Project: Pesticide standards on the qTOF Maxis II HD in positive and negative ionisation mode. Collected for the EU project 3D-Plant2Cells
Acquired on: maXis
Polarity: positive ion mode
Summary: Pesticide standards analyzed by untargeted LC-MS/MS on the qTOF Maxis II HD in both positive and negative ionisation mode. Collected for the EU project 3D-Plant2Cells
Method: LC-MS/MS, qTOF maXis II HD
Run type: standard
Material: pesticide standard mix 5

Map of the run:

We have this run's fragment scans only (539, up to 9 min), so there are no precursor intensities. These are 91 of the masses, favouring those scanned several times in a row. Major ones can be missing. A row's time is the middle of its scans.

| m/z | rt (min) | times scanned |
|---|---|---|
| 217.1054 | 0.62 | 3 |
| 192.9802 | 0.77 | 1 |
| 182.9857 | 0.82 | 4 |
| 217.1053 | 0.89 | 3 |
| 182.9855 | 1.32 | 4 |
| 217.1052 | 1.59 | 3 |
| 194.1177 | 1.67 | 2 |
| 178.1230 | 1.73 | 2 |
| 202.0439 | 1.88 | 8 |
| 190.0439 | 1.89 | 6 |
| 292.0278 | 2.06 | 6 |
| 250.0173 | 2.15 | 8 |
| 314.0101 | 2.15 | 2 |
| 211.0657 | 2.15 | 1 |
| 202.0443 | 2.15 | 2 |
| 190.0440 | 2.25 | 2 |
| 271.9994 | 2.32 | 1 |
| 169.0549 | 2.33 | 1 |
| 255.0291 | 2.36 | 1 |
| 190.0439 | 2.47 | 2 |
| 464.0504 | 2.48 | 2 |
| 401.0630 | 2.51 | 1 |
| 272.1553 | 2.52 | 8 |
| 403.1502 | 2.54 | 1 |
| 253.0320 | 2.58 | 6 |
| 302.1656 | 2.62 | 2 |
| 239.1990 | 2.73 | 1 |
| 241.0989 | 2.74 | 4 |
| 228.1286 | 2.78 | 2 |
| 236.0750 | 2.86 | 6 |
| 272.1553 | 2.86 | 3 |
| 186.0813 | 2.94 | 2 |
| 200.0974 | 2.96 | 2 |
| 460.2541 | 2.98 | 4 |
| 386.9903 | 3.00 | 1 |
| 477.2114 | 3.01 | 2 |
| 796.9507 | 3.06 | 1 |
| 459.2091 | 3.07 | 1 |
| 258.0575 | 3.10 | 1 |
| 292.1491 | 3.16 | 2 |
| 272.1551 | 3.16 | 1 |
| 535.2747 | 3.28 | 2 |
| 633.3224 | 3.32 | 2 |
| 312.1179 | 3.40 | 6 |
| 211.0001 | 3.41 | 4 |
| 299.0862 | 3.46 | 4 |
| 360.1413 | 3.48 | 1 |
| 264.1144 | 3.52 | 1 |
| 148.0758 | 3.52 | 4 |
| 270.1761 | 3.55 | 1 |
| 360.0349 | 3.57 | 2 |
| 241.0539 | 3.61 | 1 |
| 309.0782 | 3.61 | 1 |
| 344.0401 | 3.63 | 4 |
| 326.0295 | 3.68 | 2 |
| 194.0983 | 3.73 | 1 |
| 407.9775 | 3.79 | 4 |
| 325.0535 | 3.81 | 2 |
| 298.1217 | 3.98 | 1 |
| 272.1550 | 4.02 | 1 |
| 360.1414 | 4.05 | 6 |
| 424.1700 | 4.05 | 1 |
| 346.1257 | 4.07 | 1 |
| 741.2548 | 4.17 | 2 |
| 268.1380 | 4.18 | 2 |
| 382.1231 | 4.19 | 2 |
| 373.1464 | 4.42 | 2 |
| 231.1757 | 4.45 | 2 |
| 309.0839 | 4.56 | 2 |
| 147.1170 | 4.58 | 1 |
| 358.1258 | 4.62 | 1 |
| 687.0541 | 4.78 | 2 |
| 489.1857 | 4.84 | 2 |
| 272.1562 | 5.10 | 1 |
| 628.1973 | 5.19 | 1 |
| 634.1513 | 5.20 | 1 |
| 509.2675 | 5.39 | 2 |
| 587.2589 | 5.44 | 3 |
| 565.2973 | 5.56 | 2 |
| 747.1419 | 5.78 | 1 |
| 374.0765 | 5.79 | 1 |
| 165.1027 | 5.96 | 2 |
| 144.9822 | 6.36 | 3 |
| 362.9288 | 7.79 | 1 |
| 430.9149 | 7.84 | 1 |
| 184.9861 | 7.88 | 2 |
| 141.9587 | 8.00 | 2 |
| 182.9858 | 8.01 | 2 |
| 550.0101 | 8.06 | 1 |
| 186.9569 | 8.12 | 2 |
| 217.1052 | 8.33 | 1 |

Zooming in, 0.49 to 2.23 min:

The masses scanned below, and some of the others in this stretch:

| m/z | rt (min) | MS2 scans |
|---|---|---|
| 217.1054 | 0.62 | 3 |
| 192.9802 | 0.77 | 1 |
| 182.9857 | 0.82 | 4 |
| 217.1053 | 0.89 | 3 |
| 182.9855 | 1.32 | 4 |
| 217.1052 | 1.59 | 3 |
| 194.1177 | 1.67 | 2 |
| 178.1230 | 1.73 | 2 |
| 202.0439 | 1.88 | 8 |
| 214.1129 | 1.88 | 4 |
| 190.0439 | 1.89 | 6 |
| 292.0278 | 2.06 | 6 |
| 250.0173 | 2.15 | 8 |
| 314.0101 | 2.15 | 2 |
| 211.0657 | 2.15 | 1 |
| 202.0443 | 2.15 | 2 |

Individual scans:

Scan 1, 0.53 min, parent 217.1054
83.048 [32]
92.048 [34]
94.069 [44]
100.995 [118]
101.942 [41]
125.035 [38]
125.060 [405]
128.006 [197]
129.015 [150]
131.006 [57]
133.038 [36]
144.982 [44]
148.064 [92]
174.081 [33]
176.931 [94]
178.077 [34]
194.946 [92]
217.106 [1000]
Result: No confident match or formula.

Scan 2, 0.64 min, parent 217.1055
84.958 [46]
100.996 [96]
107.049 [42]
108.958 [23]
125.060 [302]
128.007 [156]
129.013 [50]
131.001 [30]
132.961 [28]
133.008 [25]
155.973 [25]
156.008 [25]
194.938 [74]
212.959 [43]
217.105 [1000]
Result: Small ions: 125.060 C7H9O2+.

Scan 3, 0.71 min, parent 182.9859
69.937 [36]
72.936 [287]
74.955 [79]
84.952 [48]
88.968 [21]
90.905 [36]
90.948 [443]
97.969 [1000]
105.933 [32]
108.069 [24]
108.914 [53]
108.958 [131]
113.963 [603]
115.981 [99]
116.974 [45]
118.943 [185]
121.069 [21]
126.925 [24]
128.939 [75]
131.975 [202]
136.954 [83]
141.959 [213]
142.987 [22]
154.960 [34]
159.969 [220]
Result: Likely inorganic or metal-containing ion. Estimated probability 0.80.

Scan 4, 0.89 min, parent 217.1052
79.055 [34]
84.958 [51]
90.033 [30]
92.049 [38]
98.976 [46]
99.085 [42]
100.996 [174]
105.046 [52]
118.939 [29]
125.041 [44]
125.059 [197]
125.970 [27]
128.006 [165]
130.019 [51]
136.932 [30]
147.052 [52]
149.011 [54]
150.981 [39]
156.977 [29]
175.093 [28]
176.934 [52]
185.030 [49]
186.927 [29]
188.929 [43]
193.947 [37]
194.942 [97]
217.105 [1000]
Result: Losses from the precursor: C2H2O to 175.093. Small ions: 105.046 C6H5N2+, 92.049 C6H6N+, 79.055 C6H7+.

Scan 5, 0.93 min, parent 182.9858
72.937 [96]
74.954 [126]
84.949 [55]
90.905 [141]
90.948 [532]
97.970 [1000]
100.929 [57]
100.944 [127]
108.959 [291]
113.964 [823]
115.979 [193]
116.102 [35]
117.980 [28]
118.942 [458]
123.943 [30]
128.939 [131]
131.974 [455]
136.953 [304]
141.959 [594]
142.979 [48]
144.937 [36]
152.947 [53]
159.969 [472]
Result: Likely inorganic or metal-containing ion. Estimated probability 0.80.

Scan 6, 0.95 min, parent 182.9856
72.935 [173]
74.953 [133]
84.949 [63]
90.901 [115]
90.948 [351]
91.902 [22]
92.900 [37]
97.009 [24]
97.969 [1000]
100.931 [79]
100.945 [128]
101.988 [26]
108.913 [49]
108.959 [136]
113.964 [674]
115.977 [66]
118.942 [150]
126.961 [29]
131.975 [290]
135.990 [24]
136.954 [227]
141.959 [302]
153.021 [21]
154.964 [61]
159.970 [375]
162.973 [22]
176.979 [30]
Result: Likely inorganic or metal-containing ion. Estimated probability 0.80.

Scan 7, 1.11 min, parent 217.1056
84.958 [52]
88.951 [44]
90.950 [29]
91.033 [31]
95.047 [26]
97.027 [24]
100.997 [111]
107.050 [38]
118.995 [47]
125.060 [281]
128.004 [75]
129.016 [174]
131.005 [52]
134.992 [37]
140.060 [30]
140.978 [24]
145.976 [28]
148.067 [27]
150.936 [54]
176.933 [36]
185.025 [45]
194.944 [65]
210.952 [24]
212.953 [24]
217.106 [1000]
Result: Small ions: 125.060 C7H9O2+.

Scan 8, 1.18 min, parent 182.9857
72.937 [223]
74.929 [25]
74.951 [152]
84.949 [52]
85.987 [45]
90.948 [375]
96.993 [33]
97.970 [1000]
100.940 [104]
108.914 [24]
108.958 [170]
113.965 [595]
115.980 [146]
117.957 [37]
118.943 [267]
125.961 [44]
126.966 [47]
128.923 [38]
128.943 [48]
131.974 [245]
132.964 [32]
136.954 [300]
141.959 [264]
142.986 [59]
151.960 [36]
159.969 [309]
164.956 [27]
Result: Likely inorganic or metal-containing ion. Estimated probability 0.80.

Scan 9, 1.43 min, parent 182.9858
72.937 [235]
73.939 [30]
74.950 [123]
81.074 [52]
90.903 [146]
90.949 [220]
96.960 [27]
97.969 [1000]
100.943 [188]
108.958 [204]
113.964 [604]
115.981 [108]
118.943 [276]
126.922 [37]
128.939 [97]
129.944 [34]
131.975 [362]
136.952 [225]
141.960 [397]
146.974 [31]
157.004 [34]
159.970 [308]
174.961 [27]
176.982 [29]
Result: Likely inorganic or metal-containing ion. Estimated probability 0.80.

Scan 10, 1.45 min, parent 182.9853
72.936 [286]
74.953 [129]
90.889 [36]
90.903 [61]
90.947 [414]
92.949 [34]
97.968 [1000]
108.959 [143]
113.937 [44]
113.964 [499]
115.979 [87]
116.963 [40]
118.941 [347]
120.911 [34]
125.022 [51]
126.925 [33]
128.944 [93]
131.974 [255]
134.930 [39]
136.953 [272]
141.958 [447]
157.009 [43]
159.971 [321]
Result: Likely inorganic or metal-containing ion. Estimated probability 0.80.

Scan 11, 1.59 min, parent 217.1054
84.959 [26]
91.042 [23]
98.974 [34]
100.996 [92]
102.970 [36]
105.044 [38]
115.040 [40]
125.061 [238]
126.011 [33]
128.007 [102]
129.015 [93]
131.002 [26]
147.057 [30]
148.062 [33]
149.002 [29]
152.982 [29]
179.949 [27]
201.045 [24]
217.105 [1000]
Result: Unknown.

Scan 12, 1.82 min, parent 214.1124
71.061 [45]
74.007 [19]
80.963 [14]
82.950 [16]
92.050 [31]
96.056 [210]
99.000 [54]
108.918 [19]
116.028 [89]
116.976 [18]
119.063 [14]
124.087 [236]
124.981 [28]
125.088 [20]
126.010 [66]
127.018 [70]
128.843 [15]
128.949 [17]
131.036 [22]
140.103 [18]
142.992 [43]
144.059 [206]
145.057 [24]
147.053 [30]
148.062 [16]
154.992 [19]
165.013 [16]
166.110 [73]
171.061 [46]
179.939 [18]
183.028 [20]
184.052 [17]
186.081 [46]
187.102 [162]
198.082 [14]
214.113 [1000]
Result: Best ion formula, uncertain: C8H16N5S+. The call may need more than this one scan. Estimated probability 0.58.
Ranked candidates for C8H15N5S [M+H]+: 0.50 Simetryn, CCNc1nc(NCC)nc(SC)n1; 0.50 other
Fragment ions: 214.113 = C8H16N5S+ (precursor); 198.082 = C7H12N5S+ (CH4 lost); 187.102 = C7H15N4S+ (HCN lost); 186.081 = C6H12N5S+ (C2H4 lost); 144.059 = C5H10N3S+ (C3H6N2 lost); 124.087 = C6H10N3+ (C2H6N2S lost); 116.028 = C3H6N3S+ (C5H10N2 lost); 96.056 = C4H6N3+ (C4H10N2S lost); 92.050 = C6H6N+ (C2H10N4S lost); 71.061 = C3H7N2+ (C5H9N3S lost)

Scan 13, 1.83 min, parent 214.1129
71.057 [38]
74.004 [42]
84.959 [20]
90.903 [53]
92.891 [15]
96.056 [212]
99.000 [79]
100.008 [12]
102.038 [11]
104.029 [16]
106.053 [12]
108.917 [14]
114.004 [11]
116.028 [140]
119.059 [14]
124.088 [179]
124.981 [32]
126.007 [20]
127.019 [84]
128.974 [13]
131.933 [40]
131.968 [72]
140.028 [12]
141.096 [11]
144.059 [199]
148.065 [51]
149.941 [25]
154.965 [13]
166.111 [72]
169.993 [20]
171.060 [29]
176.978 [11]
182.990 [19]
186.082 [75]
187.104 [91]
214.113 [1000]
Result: [M+H]+ of C8H15N5S; best candidate, uncertain: Simetryn, CCNc1nc(NCC)nc(SC)n1. The call may need more than this one scan. Estimated probability 0.54.
Ranked candidates for C8H15N5S [M+H]+: 0.54 Simetryn, CCNc1nc(NCC)nc(SC)n1; 0.46 other
Fragment ions: 214.113 = C8H16N5S+ (precursor); 186.082 = C6H12N5S+ (C2H4 lost); 144.059 = C5H10N3S+ (C3H6N2 lost); 140.028 = C5H6N3S+ (C3H10N2 lost); 127.019 = C4H5N3S+•; 124.088 = C6H10N3+ (C2H6N2S lost); 116.028 = C3H6N3S+ (C5H10N2 lost); 102.038 = C4H8NS+ (C4H8N4 lost); 96.056 = C4H6N3+ (C4H10N2S lost)

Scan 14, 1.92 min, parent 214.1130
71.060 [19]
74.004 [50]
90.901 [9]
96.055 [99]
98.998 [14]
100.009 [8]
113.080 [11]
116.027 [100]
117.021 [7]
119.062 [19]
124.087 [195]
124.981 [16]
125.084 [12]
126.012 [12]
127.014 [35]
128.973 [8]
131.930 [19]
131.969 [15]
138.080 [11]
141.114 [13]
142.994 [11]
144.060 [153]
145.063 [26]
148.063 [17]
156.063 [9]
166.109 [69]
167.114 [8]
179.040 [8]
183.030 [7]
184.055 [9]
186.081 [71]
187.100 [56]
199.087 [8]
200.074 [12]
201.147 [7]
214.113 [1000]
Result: [M+H]+ of C8H15N5S, probably Simetryn, CCNc1nc(NCC)nc(SC)n1. Estimated probability 0.89. Likely class: Triazines.
Ranked candidates for C8H15N5S [M+H]+: 0.89 Simetryn, CCNc1nc(NCC)nc(SC)n1; 0.11 other
Fragment ions: 214.113 = C8H16N5S+ (precursor); 186.081 = C6H12N5S+ (C2H4 lost); 166.109 = C7H12N5+ (CH4S lost); 144.060 = C5H10N3S+ (C3H6N2 lost); 141.114 = C6H13N4+ (C2H3NS lost); 126.012 = C4H4N3S+ (C4H12N2 lost); 124.087 = C6H10N3+ (C2H6N2S lost); 119.062 = C7H7N2+; 96.055 = C4H6N3+ (C4H10N2S lost); 71.060 = C3H7N2+ (C5H9N3S lost)

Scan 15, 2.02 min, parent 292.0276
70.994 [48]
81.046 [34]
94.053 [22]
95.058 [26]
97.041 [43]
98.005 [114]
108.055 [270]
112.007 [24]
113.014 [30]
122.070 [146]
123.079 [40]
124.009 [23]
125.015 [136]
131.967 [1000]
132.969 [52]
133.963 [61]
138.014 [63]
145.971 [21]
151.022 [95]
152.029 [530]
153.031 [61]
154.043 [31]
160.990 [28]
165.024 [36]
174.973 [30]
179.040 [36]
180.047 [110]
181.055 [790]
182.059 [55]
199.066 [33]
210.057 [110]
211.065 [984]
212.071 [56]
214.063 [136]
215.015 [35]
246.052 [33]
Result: Neutral formula C8H10ClN5O3S ([M+H]+); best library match Thiamethoxam, SMILES CN1COCN(Cc2cnc(Cl)s2)C1=N[N+](=O)[O-].
Fragment ions: 215.015 = C7H8ClN4S+ (CH3NO3 lost); 214.063 = C8H11ClN4O+•; 211.065 = C8H11N4OS+ (ClNO2 lost); 199.066 = C7H11N4OS+ (CClNO2 lost); 181.055 = C7H9N4S+ (CH2ClNO3 lost); 180.047 = C7H8N4S+•; 174.973 = C5H4ClN2OS+ (C3H7N3O2 lost); 165.024 = C6H5N4S+ (C2H6ClNO3 lost); 152.029 = C6H6N3S+ (C2H5ClN2O3 lost); 138.014 = C4H9ClNS+ (C4H2N4O3 lost); 133.963 = C3HClNO3+ (C5H10N4S lost); 131.967 = C4H3ClNS+ from *Cc1cnc(Cl)s1; 108.055 = C5H6N3+ (C3H5ClN2O3S lost); 70.994 = C3H3S+

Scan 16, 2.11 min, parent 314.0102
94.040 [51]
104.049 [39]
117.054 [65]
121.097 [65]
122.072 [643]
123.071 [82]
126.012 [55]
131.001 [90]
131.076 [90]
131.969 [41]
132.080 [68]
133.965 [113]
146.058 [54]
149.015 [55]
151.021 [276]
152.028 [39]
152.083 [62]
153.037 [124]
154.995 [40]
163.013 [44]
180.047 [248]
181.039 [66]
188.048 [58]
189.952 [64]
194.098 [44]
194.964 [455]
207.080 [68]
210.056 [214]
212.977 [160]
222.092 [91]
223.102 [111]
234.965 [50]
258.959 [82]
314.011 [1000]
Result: [M+Na]+ of C8H10ClN5O3S, probably Thiamethoxam, CN1COCN(Cc2cnc(Cl)s2)C1=N[N+](=O)[O-]. Estimated probability 0.81.
Ranked candidates for C8H10ClN5O3S [M+Na]+: 0.81 Thiamethoxam, CN1COCN(Cc2cnc(Cl)s2)C1=N[N+](=O)[O-]; 0.19 other
Fragment ions: 314.011 = C8H10ClN5NaO3S+ (precursor); 212.977 = C7H4ClN3OS+•; 180.047 = C7H8N4S+•; 152.083 = C7H10N3O+ (CClN2NaO2S lost); 149.015 = C5H6N2NaS+ (C3H4ClN3O3 lost); 133.965 = C3HClNO3+ (C5H9N4NaS lost); 131.001 = C4H4ClN2O+ (C4H6N3NaO2S lost); 122.072 = C6H8N3+ (C2H2ClN2NaO3S lost); 94.040 = C4H4N3+

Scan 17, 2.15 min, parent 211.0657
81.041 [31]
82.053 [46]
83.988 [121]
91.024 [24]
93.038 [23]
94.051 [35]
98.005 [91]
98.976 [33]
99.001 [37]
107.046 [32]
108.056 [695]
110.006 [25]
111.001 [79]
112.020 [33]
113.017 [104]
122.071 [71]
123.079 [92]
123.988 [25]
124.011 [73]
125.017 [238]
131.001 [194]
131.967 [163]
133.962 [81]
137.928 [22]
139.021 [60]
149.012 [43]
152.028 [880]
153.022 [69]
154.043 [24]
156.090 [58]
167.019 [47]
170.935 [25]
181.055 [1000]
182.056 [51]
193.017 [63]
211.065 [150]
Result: C8H11N4OS+; most likely C8H10N4OS as [M+H]+. No structure assigned. Estimated probability 0.76.
Fragment ions: 211.065 = C8H11N4OS+ (precursor); 181.055 = C7H9N4S+ (CH2O lost); 152.028 = C6H6N3S+ (C2H5NO lost); 125.017 = C5H5N2S+ (C3H6N2O lost); 122.071 = C6H8N3+ (C2H3NOS lost); 113.017 = C4H5N2S+ (C4H6N2O lost); 111.001 = C4H3N2S+ (C4H8N2O lost); 108.056 = C5H6N3+ (C3H5NOS lost); 98.005 = C4H4NS+ (C4H7N3O lost)

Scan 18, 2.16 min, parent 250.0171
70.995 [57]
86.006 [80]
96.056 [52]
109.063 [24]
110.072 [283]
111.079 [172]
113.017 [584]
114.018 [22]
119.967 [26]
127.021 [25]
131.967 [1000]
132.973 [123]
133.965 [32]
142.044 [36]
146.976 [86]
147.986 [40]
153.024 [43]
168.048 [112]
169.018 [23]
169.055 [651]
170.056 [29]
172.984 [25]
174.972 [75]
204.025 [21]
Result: Level 2: Clothianidin | C6H8ClN5O2S | [M+H]+ | N(C)=C(NCc1cnc(Cl)s1)N[N+](=O)[O-] Isomers are not excluded. (Organoheterocyclic compounds > Azoles).
Fragment ions: 169.055 = C6H9N4S+ (ClNO2 lost); 153.024 = C5H5N4S+ (CH4ClNO2 lost); 142.044 = C5H8N3S+ (CHClN2O2 lost); 131.967 = C4H3ClNS+ from *Cc1cnc(Cl)s1; 119.967 = C3H3ClNS+ (C3H6N4O2 lost); 113.017 = C4H5N2S+ (C2H4ClN3O2 lost); 110.072 = C5H8N3+ (CHClN2O2S lost); 96.056 = C4H6N3+ (C2H3ClN2O2S lost); 86.006 = C3H4NS+ (C3H5ClN4O2 lost); 70.995 = C3H3S+ (C3H6ClN5O2 lost)

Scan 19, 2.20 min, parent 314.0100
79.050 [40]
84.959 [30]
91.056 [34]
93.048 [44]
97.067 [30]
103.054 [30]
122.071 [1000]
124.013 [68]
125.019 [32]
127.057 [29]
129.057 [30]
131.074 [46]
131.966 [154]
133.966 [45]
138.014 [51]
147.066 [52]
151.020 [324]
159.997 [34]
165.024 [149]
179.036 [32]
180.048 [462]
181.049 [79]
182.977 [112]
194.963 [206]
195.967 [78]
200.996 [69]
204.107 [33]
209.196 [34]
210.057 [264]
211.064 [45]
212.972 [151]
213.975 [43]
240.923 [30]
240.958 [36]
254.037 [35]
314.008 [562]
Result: [M+Na]+, C8H10ClN5O3S, CN1COCN(Cc2cnc(Cl)s2)C1=N[N+](=O)[O-], Thiamethoxam [level 2]. (Organoheterocyclic compounds > Azoles).
Fragment ions: 314.008 = C8H10ClN5NaO3S+ (precursor); 210.057 = C8H10N4OS+•; 194.963 = C4H4ClN2O3S+ (C4H6N3Na lost); 180.048 = C7H8N4S+•; 165.024 = C6H5N4S+ (C2H5ClNNaO3 lost); 138.014 = C4H9ClNS+ (C4HN4NaO3 lost); 131.966 = C4H3ClNS+ from *Cc1cnc(Cl)s1; 122.071 = C6H8N3+ (C2H2ClN2NaO3S lost); 93.048 = C2H9N2S+

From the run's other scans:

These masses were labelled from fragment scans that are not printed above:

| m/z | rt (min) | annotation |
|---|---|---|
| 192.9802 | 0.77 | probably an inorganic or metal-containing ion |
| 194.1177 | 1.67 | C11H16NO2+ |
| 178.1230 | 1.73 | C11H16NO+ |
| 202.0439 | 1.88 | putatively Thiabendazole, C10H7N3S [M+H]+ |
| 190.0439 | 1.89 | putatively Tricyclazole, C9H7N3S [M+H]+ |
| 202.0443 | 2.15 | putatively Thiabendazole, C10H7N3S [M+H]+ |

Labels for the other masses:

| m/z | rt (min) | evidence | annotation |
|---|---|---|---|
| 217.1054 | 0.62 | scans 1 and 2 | unassigned |
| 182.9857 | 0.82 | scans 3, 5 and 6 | probably an inorganic or metal-containing ion |
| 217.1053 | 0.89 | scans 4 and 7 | unassigned |
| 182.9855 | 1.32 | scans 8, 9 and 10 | probably an inorganic or metal-containing ion |
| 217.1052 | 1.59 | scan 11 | unassigned |
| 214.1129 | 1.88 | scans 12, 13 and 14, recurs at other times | likely Simetryn, C8H15N5S [M+H]+ (perhaps background, or a peak's tail) |
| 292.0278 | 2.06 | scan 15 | putatively Thiamethoxam, C8H10ClN5O3S [M+H]+ |
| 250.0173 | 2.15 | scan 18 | putatively Clothianidin, C6H8ClN5O2S [M+H]+ |
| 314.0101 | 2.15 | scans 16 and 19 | likely Thiamethoxam, C8H10ClN5O3S [M+Na]+ |
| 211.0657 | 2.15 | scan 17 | probably C8H10N4OS [M+H]+ |